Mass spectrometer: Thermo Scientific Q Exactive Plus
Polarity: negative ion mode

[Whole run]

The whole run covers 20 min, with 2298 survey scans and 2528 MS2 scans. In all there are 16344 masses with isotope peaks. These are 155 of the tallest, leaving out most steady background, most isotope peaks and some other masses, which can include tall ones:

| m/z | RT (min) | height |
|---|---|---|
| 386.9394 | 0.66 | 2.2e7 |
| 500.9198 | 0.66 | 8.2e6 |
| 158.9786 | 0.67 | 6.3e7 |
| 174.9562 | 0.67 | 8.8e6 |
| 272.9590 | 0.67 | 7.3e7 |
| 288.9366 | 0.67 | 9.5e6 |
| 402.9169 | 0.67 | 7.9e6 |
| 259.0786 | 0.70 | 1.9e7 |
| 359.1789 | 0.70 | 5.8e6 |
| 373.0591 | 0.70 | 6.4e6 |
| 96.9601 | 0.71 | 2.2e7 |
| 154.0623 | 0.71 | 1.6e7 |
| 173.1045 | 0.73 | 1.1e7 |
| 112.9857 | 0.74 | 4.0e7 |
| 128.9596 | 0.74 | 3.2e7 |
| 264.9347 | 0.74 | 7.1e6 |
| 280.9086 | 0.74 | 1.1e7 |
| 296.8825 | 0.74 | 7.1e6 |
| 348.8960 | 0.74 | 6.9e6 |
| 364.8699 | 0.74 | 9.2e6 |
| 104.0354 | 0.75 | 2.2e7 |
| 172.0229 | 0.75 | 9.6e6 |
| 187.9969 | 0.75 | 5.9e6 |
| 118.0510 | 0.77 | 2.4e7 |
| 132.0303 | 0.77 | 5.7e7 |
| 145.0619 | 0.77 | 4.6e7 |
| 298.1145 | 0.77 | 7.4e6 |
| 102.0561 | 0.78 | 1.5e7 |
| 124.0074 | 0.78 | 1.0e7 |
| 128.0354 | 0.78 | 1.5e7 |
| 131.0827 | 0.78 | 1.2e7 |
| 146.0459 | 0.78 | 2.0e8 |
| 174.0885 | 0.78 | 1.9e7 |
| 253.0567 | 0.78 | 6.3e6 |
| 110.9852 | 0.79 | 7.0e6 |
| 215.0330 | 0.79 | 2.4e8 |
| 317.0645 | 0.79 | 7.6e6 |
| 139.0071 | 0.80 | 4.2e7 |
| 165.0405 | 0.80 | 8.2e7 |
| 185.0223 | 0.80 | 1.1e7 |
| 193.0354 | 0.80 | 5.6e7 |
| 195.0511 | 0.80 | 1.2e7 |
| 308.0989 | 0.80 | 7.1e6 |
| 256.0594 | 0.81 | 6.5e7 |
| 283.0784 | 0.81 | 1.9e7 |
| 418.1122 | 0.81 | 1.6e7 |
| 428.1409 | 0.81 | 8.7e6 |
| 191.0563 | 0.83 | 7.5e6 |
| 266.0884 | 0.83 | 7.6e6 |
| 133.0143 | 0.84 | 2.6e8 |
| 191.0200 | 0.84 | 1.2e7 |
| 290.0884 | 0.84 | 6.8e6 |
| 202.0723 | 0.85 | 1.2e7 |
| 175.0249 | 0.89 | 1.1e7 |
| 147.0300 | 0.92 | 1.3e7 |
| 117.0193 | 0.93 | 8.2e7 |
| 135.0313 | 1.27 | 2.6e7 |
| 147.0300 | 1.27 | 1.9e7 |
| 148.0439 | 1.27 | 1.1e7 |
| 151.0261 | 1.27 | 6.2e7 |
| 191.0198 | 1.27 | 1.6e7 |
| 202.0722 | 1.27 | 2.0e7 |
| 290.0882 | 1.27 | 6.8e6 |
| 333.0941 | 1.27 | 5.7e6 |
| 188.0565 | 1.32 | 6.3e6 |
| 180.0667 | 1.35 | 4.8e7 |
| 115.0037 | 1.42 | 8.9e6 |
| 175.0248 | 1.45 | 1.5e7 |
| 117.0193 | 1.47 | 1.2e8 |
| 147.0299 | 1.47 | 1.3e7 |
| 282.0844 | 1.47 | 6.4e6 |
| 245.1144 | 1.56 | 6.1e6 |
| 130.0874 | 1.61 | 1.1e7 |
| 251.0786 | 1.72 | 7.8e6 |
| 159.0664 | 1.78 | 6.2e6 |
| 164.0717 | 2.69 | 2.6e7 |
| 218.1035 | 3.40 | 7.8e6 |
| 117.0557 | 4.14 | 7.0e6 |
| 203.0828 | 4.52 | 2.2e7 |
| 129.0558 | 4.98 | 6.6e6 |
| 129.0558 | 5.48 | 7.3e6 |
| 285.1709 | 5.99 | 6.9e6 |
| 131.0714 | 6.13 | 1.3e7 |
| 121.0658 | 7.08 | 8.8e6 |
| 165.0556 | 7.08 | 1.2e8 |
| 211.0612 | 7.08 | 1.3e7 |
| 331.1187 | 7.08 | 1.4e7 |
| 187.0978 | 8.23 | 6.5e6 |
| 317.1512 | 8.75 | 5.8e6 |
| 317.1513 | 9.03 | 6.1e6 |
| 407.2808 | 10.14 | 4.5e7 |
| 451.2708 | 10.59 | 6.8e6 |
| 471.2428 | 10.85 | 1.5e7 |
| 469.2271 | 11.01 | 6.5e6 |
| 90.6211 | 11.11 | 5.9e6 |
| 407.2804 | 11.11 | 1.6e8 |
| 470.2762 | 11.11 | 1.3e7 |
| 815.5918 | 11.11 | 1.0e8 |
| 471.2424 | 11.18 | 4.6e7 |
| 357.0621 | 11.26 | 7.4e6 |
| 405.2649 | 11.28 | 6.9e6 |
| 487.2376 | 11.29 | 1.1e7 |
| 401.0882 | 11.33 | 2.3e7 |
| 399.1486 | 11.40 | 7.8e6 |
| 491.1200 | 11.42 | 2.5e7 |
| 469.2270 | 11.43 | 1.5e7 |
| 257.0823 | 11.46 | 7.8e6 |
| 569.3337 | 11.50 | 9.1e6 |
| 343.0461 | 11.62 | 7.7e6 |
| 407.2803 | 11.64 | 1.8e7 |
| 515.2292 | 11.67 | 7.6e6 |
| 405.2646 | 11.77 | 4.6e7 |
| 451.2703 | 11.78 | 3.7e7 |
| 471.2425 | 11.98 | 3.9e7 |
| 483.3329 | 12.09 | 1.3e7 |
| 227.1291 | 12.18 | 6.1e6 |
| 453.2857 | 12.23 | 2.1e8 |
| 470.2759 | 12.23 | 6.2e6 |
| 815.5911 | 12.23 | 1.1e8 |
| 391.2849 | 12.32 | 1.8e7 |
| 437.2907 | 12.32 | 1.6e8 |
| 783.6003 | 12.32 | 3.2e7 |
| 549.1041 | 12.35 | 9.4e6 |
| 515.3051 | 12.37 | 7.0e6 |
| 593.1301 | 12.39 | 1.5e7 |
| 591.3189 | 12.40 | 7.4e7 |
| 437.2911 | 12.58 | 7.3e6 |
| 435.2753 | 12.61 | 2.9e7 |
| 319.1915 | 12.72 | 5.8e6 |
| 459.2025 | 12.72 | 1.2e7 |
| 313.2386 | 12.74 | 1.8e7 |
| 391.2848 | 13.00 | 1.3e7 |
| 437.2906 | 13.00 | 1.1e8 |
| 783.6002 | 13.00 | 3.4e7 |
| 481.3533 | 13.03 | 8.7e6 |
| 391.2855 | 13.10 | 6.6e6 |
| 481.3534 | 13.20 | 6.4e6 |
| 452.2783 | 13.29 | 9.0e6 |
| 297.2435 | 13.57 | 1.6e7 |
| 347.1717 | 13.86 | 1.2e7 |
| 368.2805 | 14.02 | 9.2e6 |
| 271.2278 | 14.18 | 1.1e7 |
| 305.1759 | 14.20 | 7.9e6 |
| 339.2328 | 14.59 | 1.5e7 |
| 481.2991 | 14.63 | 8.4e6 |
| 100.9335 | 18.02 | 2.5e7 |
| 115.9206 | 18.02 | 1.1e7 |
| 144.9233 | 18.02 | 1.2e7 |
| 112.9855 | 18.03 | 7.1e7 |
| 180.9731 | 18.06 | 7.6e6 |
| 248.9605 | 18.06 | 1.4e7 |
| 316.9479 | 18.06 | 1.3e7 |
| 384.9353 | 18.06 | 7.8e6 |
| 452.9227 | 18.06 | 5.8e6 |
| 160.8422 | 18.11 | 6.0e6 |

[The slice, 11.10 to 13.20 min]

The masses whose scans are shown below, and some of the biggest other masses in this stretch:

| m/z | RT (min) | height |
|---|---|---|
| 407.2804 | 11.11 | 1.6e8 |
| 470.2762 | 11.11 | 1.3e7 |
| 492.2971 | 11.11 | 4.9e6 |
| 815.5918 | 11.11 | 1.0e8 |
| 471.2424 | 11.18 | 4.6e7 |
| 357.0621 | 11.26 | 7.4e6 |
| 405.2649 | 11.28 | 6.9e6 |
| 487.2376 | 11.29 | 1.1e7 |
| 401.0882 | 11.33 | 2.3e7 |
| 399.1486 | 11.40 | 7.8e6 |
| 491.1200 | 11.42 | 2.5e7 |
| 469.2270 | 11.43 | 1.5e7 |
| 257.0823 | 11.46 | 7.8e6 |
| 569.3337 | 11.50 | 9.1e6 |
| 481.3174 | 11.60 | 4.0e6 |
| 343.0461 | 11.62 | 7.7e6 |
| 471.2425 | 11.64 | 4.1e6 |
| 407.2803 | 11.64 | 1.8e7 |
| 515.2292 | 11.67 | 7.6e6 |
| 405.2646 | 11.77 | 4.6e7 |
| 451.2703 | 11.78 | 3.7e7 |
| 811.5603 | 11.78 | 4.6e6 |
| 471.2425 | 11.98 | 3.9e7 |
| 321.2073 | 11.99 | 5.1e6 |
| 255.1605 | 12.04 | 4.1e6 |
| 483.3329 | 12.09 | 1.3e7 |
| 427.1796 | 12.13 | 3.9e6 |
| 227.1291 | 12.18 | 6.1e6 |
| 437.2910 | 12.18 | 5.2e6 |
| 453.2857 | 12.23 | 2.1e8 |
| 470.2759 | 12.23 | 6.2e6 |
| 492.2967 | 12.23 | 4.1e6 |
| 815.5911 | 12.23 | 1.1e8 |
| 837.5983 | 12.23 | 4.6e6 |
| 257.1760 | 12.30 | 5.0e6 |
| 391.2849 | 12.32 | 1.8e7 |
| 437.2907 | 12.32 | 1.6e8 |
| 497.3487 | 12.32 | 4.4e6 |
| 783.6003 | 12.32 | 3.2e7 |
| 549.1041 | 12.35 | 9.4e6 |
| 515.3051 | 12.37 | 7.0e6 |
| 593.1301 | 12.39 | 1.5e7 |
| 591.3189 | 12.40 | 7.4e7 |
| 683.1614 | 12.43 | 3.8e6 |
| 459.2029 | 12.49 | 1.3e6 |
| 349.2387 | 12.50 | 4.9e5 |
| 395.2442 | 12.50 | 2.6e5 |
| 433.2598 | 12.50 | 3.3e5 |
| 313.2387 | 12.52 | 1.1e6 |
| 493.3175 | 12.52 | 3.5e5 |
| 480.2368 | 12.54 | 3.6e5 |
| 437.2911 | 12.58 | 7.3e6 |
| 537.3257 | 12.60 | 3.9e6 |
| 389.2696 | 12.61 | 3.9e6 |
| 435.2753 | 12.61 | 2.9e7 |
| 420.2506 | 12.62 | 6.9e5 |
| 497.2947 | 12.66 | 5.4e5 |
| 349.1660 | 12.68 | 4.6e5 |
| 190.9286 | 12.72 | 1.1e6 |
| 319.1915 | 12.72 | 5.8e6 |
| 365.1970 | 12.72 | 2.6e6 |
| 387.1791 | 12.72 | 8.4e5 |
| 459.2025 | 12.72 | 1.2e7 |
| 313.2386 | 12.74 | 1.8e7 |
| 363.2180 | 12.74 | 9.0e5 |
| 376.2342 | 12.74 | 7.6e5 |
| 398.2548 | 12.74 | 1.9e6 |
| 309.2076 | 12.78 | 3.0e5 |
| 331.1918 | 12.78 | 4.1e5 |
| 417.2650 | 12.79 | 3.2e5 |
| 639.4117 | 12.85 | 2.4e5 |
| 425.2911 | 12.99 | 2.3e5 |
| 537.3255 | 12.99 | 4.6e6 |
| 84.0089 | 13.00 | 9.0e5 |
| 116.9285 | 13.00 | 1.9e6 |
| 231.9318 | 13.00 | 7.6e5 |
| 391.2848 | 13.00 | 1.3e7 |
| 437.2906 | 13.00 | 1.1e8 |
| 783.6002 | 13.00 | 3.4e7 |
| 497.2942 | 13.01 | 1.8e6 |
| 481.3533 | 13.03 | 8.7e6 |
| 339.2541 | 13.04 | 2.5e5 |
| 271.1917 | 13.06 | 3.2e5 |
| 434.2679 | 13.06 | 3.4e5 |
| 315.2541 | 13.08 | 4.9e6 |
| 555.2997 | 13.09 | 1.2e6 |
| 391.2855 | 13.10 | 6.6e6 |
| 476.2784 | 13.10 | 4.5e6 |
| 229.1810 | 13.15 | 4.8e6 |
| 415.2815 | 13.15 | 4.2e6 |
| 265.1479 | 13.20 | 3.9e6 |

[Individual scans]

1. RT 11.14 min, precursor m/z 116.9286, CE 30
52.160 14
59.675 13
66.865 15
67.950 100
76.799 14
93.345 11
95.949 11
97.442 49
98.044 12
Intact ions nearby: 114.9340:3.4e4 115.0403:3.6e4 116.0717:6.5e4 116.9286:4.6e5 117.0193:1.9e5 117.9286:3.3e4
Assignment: Likely inorganic or metal-containing ion. A better scan would help confirm this.

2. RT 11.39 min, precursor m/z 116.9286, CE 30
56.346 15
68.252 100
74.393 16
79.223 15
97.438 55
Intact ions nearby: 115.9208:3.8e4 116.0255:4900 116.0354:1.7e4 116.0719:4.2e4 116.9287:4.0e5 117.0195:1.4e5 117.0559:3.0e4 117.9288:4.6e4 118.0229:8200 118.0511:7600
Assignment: Likely inorganic or metal-containing ion. A better scan would help confirm this.

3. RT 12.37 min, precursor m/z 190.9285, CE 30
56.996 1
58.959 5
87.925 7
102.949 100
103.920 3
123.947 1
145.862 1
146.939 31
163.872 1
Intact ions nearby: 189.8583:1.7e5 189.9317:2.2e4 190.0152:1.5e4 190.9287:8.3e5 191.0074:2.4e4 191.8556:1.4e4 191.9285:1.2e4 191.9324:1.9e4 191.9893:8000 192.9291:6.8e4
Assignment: Likely inorganic or metal-containing ion.

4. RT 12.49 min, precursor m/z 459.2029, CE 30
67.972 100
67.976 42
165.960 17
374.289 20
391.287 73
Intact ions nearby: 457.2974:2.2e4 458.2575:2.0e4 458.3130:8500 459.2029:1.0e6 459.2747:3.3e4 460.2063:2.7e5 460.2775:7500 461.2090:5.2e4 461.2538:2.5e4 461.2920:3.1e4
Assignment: Tentative composition C25H31O8-. A better scan would help confirm this. Much of the strong signal is not assigned to this ion.

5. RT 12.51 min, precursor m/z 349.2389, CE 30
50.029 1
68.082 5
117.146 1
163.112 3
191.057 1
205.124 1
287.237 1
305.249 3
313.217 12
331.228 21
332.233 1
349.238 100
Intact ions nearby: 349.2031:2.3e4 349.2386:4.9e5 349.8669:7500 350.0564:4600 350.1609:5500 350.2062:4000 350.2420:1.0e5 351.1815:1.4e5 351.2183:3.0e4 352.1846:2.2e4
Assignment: Peaks explained: 331.228 C21H31O3-, 313.217 C21H29O2-, 305.249 C20H33O2-, 163.112 C11H15O-. Ion C21H33O4-, likely [M-H]- of C21H34O4; structure open.

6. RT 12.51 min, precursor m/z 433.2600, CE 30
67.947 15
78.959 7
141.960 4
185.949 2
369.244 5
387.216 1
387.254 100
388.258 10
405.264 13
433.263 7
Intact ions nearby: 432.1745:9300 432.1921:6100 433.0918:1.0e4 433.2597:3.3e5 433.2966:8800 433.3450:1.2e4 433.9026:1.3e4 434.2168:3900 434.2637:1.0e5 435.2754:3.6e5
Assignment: Assigned ions: 405.264 C24H37O5-, 387.254 C24H35O4-. Ion formula C25H37O6-; adduct and structure open. Class: Steroids and steroid derivatives.

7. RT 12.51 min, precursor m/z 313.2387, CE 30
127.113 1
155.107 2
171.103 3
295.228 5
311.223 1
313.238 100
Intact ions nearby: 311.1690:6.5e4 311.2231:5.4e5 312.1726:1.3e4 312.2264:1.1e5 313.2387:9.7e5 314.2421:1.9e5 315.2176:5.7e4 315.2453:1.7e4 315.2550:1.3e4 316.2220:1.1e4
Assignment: Precursor loses H2O to 295.228. Tentatively 8-[3-(2-hydroxyoctyl)oxiran-2-yl]octanoic acid, CCCCCCC(O)CC1OC1CCCCCCCC(=O)O or a related isomer (C18H34O4, [M-H]-). Class: Fatty Acyls.
Chance of each structure for C18H34O4 [M-H]-: 8-[3-(2-hydroxyoctyl)oxiran-2-yl]octanoic acid, CCCCCCC(O)CC1OC1CCCCCCCC(=O)O 26% | 8-hydroxy-8-(3-octyloxiran-2-yl)octanoic acid, CCCCCCCCC1OC1C(O)CCCCCCC(=O)O 3% | something else 71%

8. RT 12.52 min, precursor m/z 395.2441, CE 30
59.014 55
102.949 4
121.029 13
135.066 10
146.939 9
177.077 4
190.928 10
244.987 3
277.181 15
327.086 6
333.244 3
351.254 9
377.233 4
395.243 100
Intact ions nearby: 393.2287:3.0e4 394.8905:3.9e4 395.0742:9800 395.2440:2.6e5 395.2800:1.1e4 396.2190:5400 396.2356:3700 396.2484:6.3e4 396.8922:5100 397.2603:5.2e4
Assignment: Comes out with scan 5, and the two masses fit one molecule, C21H34O4, as [M-H]- there and [M+HCOO]- here. That would make the ion C22H35O6-.

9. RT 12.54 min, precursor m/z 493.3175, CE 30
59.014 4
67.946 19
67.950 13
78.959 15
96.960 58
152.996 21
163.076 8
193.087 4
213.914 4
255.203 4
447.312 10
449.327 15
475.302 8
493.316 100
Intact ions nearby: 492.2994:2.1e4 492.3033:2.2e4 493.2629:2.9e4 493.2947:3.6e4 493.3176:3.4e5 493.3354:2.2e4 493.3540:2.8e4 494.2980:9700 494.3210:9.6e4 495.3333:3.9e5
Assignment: Precursor loses CO2 to 449.327, CH2O2 to 447.312. Fragment formulas: 449.327 C27H45O5-, 447.312 C27H43O5-, 193.087 C11H13O3-, 163.076 C10H11O2-, 59.014 C2H3O2-. Tentative composition C28H45O7-. Much of the strong signal is not assigned to this ion.

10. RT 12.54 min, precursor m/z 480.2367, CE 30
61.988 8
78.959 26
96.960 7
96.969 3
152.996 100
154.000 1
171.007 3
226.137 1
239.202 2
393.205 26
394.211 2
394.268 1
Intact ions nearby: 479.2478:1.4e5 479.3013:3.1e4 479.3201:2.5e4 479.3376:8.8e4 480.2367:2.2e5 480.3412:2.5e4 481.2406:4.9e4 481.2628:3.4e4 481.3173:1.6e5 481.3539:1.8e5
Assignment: Assigned product ions: 393.205 C18H34O7P-, 152.996 C3H6O5P-, 78.959 O3P-. Ion C21H39NO9P-, likely [M-H]- of C21H40NO9P; structure open. Class: Glycerophospholipids.

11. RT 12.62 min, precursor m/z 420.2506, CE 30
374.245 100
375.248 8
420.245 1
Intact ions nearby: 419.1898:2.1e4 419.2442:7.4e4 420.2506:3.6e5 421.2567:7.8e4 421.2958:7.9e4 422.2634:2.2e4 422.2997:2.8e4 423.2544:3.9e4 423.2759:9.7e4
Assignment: Ion formula C22H34N3O5-; adduct and structure open. Class: Benzene and substituted derivatives.

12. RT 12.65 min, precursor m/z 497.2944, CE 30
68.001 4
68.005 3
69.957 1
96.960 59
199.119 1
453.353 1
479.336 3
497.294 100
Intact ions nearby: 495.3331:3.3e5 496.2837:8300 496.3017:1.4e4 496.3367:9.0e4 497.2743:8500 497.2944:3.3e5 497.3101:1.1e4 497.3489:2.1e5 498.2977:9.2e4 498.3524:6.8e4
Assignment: Ion C27H45O6S-, likely [M-H]- of C27H46O6S; structure open. Class: Steroids and steroid derivatives.
Chance of each structure for C27H46O6S [M-H]-: CC(C)CCCC(CO)C1CCC2C3CC=C4C(O)C(OS(=O)(=O)O)CCC4(C)C3CCC12C 7% | CC(C)CCCC(COS(=O)(=O)O)C1CCC2C3CC=C4C(O)C(O)CCC4(C)C3CCC12C 7% | CC(C)C(CCC(C)C1CCC2C3C(O)CC4CC(=O)CCC4(C)C3CCC12C)OS(=O)(=O)O (in silico) 3% | something else 83%

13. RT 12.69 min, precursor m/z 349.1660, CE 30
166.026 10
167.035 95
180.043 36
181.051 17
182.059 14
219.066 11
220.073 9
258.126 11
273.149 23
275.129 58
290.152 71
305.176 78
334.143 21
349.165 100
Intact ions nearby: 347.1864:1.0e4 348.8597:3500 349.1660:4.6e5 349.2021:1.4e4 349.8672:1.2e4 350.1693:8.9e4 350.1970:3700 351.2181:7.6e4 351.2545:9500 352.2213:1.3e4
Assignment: Peaks explained: 305.176 C18H25O4-, 275.129 C16H19O4-, 167.035 C8H7O4-. Ion formula C19H25O6-; adduct and structure open. Class: Prenol lipids.

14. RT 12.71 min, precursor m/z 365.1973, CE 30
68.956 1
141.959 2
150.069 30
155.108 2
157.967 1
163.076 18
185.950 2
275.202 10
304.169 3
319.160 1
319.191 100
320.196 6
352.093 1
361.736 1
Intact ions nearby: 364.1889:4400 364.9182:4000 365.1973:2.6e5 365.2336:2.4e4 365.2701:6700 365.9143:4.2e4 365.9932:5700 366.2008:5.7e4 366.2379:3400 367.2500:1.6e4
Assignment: Peaks explained: 319.191 C19H27O4-, 275.202 C18H27O2-, 163.076 C10H11O2-. Ion formula C20H29O6-; adduct and structure open.

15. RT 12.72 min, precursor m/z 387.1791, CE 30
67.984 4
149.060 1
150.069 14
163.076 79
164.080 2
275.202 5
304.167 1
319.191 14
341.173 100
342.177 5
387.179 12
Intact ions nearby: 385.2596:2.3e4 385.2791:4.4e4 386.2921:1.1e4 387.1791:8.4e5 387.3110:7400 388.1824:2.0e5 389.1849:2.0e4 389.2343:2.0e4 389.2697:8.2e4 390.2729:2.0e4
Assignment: Elutes with scan 14, and together they fit one molecule, C19H28O4, as [M+HCOO]- there and [M-H+HCOONa]- here. So this ion is probably C20H28NaO6-.

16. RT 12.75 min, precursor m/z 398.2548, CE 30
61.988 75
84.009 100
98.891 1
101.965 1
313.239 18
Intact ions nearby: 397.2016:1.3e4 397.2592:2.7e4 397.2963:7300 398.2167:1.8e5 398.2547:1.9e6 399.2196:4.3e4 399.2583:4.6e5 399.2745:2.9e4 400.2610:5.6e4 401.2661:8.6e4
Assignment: Peaks explained: 313.239 C18H33O4-, 84.009 C3H2NO2-. Precursor ion composition C21H36NO6-; no structure assigned.

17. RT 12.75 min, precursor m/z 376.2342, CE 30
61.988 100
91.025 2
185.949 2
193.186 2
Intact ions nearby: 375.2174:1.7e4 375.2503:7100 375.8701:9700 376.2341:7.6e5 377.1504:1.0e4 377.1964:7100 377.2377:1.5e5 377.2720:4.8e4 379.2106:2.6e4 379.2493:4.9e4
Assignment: Ion formula C18H34NO7-; adduct and structure open.

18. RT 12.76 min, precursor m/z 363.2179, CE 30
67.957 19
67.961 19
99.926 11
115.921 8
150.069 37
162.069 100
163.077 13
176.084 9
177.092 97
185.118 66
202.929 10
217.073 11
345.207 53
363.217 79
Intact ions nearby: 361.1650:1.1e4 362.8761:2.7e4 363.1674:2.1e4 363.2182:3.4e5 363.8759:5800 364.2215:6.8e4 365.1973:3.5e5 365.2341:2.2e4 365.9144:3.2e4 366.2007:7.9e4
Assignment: Ion formula C21H31O5-; adduct and structure open.

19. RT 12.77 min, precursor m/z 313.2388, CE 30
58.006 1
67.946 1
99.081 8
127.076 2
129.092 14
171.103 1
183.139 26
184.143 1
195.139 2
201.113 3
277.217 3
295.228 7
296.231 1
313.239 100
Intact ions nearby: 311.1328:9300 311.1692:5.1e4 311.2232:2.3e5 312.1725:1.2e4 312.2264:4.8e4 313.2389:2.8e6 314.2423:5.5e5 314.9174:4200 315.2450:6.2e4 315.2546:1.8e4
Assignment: Assigned product ions: 183.139 C11H19O2-, 129.092 C7H13O2-, 99.081 C6H11O-. FA 18:1;O2, C18H34O4, [M-H]- (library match). Compound class: fatty acid.

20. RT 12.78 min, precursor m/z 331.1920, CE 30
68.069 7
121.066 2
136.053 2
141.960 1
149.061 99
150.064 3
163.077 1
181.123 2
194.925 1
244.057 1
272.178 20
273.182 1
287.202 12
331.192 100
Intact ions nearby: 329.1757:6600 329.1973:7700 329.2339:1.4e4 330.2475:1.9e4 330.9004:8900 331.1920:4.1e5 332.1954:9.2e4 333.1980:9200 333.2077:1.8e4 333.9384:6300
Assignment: Fragment formulas: 287.202 C19H27O2-, 149.061 C9H9O2-. Ion C20H27O4-, likely [M-H]- of C20H28O4; structure open.
Chance of each structure for C20H28O4 [M-H]-: 7'-carboxy-gamma-tocotrienol, CC(=CCCC1(C)CCc2cc(O)c(C)c(C)c2O1)CCC(=O)O 39% | CCOC(=O)C(C)=CCCC1(C)CCc2cc(O)c(C)c(C)c2O1 20% | CC(C)=CCc1c(O)c(C)c(C)c2c1CCC(C)(CCC(=O)O)O2 4% | something else 37%

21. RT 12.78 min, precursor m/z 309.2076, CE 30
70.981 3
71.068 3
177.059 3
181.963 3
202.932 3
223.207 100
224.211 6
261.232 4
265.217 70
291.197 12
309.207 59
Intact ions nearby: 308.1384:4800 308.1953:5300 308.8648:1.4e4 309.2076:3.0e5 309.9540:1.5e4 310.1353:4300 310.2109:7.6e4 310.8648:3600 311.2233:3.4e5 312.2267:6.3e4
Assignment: Assigned ions: 291.197 C18H27O3-, 265.217 C17H29O2-, 223.207 C15H27O-. Ion formula C18H29O4-; adduct and structure open.

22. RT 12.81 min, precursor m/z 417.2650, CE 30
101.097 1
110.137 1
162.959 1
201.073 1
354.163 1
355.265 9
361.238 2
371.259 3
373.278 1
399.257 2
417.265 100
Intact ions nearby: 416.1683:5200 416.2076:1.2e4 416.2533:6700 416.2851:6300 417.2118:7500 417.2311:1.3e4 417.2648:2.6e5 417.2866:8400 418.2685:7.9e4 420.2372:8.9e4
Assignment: Fragments: 371.259 C24H35O3-, 361.238 C22H33O4-, 355.265 C24H35O2-, 101.097 C6H13O-. Ion formula C25H37O5-; adduct and structure open.

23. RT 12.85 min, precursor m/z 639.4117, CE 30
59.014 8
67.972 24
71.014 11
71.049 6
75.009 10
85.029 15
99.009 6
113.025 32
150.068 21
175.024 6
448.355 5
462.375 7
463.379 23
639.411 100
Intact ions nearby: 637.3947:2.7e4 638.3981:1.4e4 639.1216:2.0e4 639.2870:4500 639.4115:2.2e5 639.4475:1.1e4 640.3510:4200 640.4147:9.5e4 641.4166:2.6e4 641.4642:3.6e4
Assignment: Ion C35H59O10-, likely [M-H]- of C35H60O10; structure open.

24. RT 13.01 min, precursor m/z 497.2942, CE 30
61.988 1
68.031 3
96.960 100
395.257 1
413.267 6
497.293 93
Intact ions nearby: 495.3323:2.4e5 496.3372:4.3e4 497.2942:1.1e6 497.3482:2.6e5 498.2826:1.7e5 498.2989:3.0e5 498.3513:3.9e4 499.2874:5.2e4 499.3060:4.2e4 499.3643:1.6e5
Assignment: Ion C27H45O6S-, likely [M-H]- of C27H46O6S; structure open. Class: Steroids and steroid derivatives.
Chance of each structure for C27H46O6S [M-H]-: C=C(C)CCCC(COS(=O)(=O)O)C1CCC2C3CCC4C(O)C(O)CCC4(C)C3CCC12C 12% | CC(C)CCCC(CO)C1CCC2C3CC=C4C(O)C(OS(=O)(=O)O)CCC4(C)C3CCC12C 5% | something else 83%

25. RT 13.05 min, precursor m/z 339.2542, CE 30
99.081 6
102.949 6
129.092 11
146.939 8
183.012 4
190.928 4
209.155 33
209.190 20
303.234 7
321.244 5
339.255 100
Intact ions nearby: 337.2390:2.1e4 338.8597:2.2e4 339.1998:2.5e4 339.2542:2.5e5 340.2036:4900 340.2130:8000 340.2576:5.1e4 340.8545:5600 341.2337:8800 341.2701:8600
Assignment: Fragments: 209.155 C13H21O2-, 129.092 C7H13O2-, 99.081 C6H11O-. Ion formula C20H35O4-; adduct and structure open.

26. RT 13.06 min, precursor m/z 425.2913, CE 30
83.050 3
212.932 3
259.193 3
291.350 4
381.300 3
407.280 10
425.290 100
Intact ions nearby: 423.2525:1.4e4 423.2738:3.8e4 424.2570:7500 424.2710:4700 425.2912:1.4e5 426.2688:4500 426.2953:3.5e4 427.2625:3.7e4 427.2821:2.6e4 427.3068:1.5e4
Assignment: Peaks explained: 407.280 C24H39O5-, 381.300 C23H41O4-, 83.050 C5H7O-. Ion formula C24H41O6-; adduct and structure open.
Chance of each structure for C24H42O6 [M-H]-: CC1C(=O)OC(CCCCCCCCCCCCCCCCCC(=O)O)C1C(=O)O 12% | Rickiol C, CC(O)CC(O)CC1CCCCCCCCCCCCC2OC2C(O)C=CC(=O)O1 4% | something else 84%

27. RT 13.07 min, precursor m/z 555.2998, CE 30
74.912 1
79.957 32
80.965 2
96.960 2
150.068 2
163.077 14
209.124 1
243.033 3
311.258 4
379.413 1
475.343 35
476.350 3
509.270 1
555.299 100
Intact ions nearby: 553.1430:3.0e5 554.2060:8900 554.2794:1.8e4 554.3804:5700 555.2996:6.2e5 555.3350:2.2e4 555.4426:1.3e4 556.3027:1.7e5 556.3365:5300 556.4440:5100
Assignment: Assigned ions: 475.343 C29H47O5-, 311.258 C19H35O3-, 243.033 C10H11O5S-, 163.077 C10H11O2-. Ion C29H47O8S-, likely [M-H]- of C29H48O8S; structure open. Class: Prenol lipids.

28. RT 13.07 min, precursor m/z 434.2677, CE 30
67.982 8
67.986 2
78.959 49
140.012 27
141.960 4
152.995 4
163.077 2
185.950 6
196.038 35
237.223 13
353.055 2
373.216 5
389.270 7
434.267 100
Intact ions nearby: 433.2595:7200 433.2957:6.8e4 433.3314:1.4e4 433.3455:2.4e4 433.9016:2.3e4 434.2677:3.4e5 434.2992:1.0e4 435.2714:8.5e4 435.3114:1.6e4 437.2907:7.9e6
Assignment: Fragment formulas: 237.223 C16H29O-, 196.038 C5H11NO5P-, 140.012 C2H7NO4P-, 78.959 O3P-. Ion formula C21H41NO6P-; adduct and structure open. Class: Glycerophospholipids.

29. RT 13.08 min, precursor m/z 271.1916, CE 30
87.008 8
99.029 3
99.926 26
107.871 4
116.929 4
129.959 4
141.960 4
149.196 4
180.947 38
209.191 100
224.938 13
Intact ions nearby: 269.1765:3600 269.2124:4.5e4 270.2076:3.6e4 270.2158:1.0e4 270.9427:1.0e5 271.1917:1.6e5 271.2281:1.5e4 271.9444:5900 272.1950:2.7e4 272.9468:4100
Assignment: Assigned product ions: 209.191 C14H25O-, 87.008 C3H3O3-. Ion formula C15H27O4-; adduct and structure open.
Chance of each structure for C15H28O4 [M-H]-: Pentadecanedioic acid, O=C(O)CCCCCCCCCCCCCC(=O)O 20% | something else 80%

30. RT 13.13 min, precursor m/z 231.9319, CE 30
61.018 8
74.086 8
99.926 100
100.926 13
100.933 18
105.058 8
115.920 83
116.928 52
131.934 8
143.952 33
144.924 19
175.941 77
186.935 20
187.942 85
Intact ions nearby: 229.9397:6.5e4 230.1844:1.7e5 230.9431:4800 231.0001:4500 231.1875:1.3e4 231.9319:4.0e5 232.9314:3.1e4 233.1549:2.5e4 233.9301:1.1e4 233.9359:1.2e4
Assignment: Likely inorganic or metal-containing ion.

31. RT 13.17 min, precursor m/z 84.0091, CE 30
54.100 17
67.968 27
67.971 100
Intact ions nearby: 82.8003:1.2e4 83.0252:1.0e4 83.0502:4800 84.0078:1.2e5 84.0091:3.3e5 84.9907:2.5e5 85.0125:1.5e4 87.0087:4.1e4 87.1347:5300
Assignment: Tentative composition C3H2NO2-. May be an in-source fragment. Much of the strong signal is not assigned to this ion.

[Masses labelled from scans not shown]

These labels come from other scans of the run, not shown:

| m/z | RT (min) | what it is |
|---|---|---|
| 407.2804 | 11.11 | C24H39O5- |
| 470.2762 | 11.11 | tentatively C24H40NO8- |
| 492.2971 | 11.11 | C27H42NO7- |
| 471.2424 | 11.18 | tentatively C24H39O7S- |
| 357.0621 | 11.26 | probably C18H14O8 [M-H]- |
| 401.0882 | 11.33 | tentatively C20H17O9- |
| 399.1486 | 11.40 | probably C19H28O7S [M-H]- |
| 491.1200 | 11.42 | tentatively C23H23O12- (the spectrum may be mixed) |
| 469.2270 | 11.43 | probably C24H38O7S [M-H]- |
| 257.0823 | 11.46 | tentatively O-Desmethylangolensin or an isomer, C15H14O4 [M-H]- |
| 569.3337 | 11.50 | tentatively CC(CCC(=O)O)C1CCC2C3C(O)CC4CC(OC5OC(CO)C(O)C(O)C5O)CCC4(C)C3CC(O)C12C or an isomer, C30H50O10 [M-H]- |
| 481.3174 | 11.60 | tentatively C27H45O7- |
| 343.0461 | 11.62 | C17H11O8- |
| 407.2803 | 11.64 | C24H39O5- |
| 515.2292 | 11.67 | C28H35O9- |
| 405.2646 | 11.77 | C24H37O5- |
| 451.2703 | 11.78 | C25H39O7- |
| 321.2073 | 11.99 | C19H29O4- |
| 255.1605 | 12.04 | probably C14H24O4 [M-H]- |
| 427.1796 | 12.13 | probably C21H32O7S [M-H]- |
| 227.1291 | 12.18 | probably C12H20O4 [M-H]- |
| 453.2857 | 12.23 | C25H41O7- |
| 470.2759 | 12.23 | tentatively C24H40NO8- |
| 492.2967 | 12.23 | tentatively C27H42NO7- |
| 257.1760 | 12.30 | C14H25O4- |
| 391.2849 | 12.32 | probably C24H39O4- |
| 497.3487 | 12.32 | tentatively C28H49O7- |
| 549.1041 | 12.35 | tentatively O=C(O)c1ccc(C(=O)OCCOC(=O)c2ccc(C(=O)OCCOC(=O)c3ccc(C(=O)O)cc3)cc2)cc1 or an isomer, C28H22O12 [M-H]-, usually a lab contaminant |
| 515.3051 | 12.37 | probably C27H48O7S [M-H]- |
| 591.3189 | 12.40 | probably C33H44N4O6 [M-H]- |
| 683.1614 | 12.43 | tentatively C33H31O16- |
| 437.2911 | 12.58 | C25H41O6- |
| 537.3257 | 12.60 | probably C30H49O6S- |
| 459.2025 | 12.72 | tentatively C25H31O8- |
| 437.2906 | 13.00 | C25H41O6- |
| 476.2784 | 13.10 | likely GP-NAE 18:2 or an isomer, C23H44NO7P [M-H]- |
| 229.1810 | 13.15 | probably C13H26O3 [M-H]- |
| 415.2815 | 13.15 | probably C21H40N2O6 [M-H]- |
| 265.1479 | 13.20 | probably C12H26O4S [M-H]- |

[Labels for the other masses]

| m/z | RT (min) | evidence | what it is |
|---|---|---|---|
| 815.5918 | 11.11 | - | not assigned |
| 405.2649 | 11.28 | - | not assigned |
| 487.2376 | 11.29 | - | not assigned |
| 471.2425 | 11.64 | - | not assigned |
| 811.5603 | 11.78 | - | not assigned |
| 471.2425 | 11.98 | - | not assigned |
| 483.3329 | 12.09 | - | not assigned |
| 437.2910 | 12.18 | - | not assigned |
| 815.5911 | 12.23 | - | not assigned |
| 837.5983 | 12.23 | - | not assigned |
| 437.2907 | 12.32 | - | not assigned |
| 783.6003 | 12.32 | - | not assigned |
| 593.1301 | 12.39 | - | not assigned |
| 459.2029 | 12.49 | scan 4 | tentatively C25H31O8- (the spectrum may be mixed) |
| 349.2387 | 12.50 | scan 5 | probably C21H34O4 [M-H]- |
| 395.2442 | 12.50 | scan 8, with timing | probably [M+HCOO]- of the molecule that gives 349.2387 (C21H34O4) |
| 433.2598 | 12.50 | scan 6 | C25H37O6- |
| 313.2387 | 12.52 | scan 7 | tentatively 8-[3-(2-hydroxyoctyl)oxiran-2-yl]octanoic acid or an isomer, C18H34O4 [M-H]- |
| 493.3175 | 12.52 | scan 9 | tentatively C28H45O7- (the spectrum may be mixed) |
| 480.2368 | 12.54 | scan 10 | probably C21H40NO9P [M-H]- |
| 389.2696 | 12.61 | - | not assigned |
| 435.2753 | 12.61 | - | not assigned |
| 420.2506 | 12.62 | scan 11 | C22H34N3O5- |
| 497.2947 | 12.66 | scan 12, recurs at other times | probably C27H46O6S [M-H]- (perhaps background, or a peak's tail) |
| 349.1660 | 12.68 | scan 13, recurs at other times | C19H25O6- (perhaps background, or a peak's tail) |
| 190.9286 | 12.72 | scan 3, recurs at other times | probably an inorganic or metal-containing ion (perhaps background, or a peak's tail) |
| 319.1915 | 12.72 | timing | probably [M-H]- of the molecule that gives 365.1970 (C19H28O4) |
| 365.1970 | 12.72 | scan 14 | C20H29O6-, which with 319.1915 and 387.1791 fits [M+HCOO]- of C19H28O4 |
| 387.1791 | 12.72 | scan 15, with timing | probably [M-H+HCOONa]- of the molecule that gives 365.1970 (C19H28O4) |
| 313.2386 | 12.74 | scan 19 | putatively FA 18:1;O2, C18H34O4 [M-H]- |
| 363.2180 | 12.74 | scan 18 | C21H31O5- |
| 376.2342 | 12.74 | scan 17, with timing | probably [M+NO3]- of the molecule that gives 313.2386 (putatively FA 18:1;O2) |
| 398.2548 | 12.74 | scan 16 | C21H36NO6- |
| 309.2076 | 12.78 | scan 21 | C18H29O4- |
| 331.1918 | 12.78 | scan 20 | probably C20H28O4 [M-H]- |
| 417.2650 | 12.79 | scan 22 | C25H37O5- |
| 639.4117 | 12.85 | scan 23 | probably C35H60O10 [M-H]- |
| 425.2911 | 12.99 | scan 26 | C24H41O6- |
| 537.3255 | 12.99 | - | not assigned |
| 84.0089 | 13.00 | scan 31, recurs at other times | tentatively C3H2NO2- (the spectrum may be mixed) (perhaps background, or a peak's tail) |
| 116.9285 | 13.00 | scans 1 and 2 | probably an inorganic or metal-containing ion |
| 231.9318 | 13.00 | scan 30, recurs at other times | probably an inorganic or metal-containing ion (perhaps background, or a peak's tail) |
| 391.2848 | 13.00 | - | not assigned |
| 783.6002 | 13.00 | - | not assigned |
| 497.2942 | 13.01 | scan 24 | probably C27H46O6S [M-H]- |
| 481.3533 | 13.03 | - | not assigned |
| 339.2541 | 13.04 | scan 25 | C20H35O4- |
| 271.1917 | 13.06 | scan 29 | C15H27O4- |
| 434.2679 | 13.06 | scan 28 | C21H41NO6P- |
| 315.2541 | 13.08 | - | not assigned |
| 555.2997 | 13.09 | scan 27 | probably C29H48O8S [M-H]- |
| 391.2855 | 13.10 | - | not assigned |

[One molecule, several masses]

- At 12.50 min, 2 masses probably come from one molecule, C21H34O4: 349.2387 [M-H]- and 395.2442 [M+HCOO]-.
- At 12.72 min, 3 masses probably come from one molecule, C19H28O4: 365.1970 [M+HCOO]-, 319.1915 [M-H]- and 387.1791 [M-H+HCOONa]-.
- At 12.74 min, 2 masses probably come from one molecule, putatively FA 18:1;O2 (C18H34O4): 313.2386 [M-H]- and 376.2342 [M+NO3]-.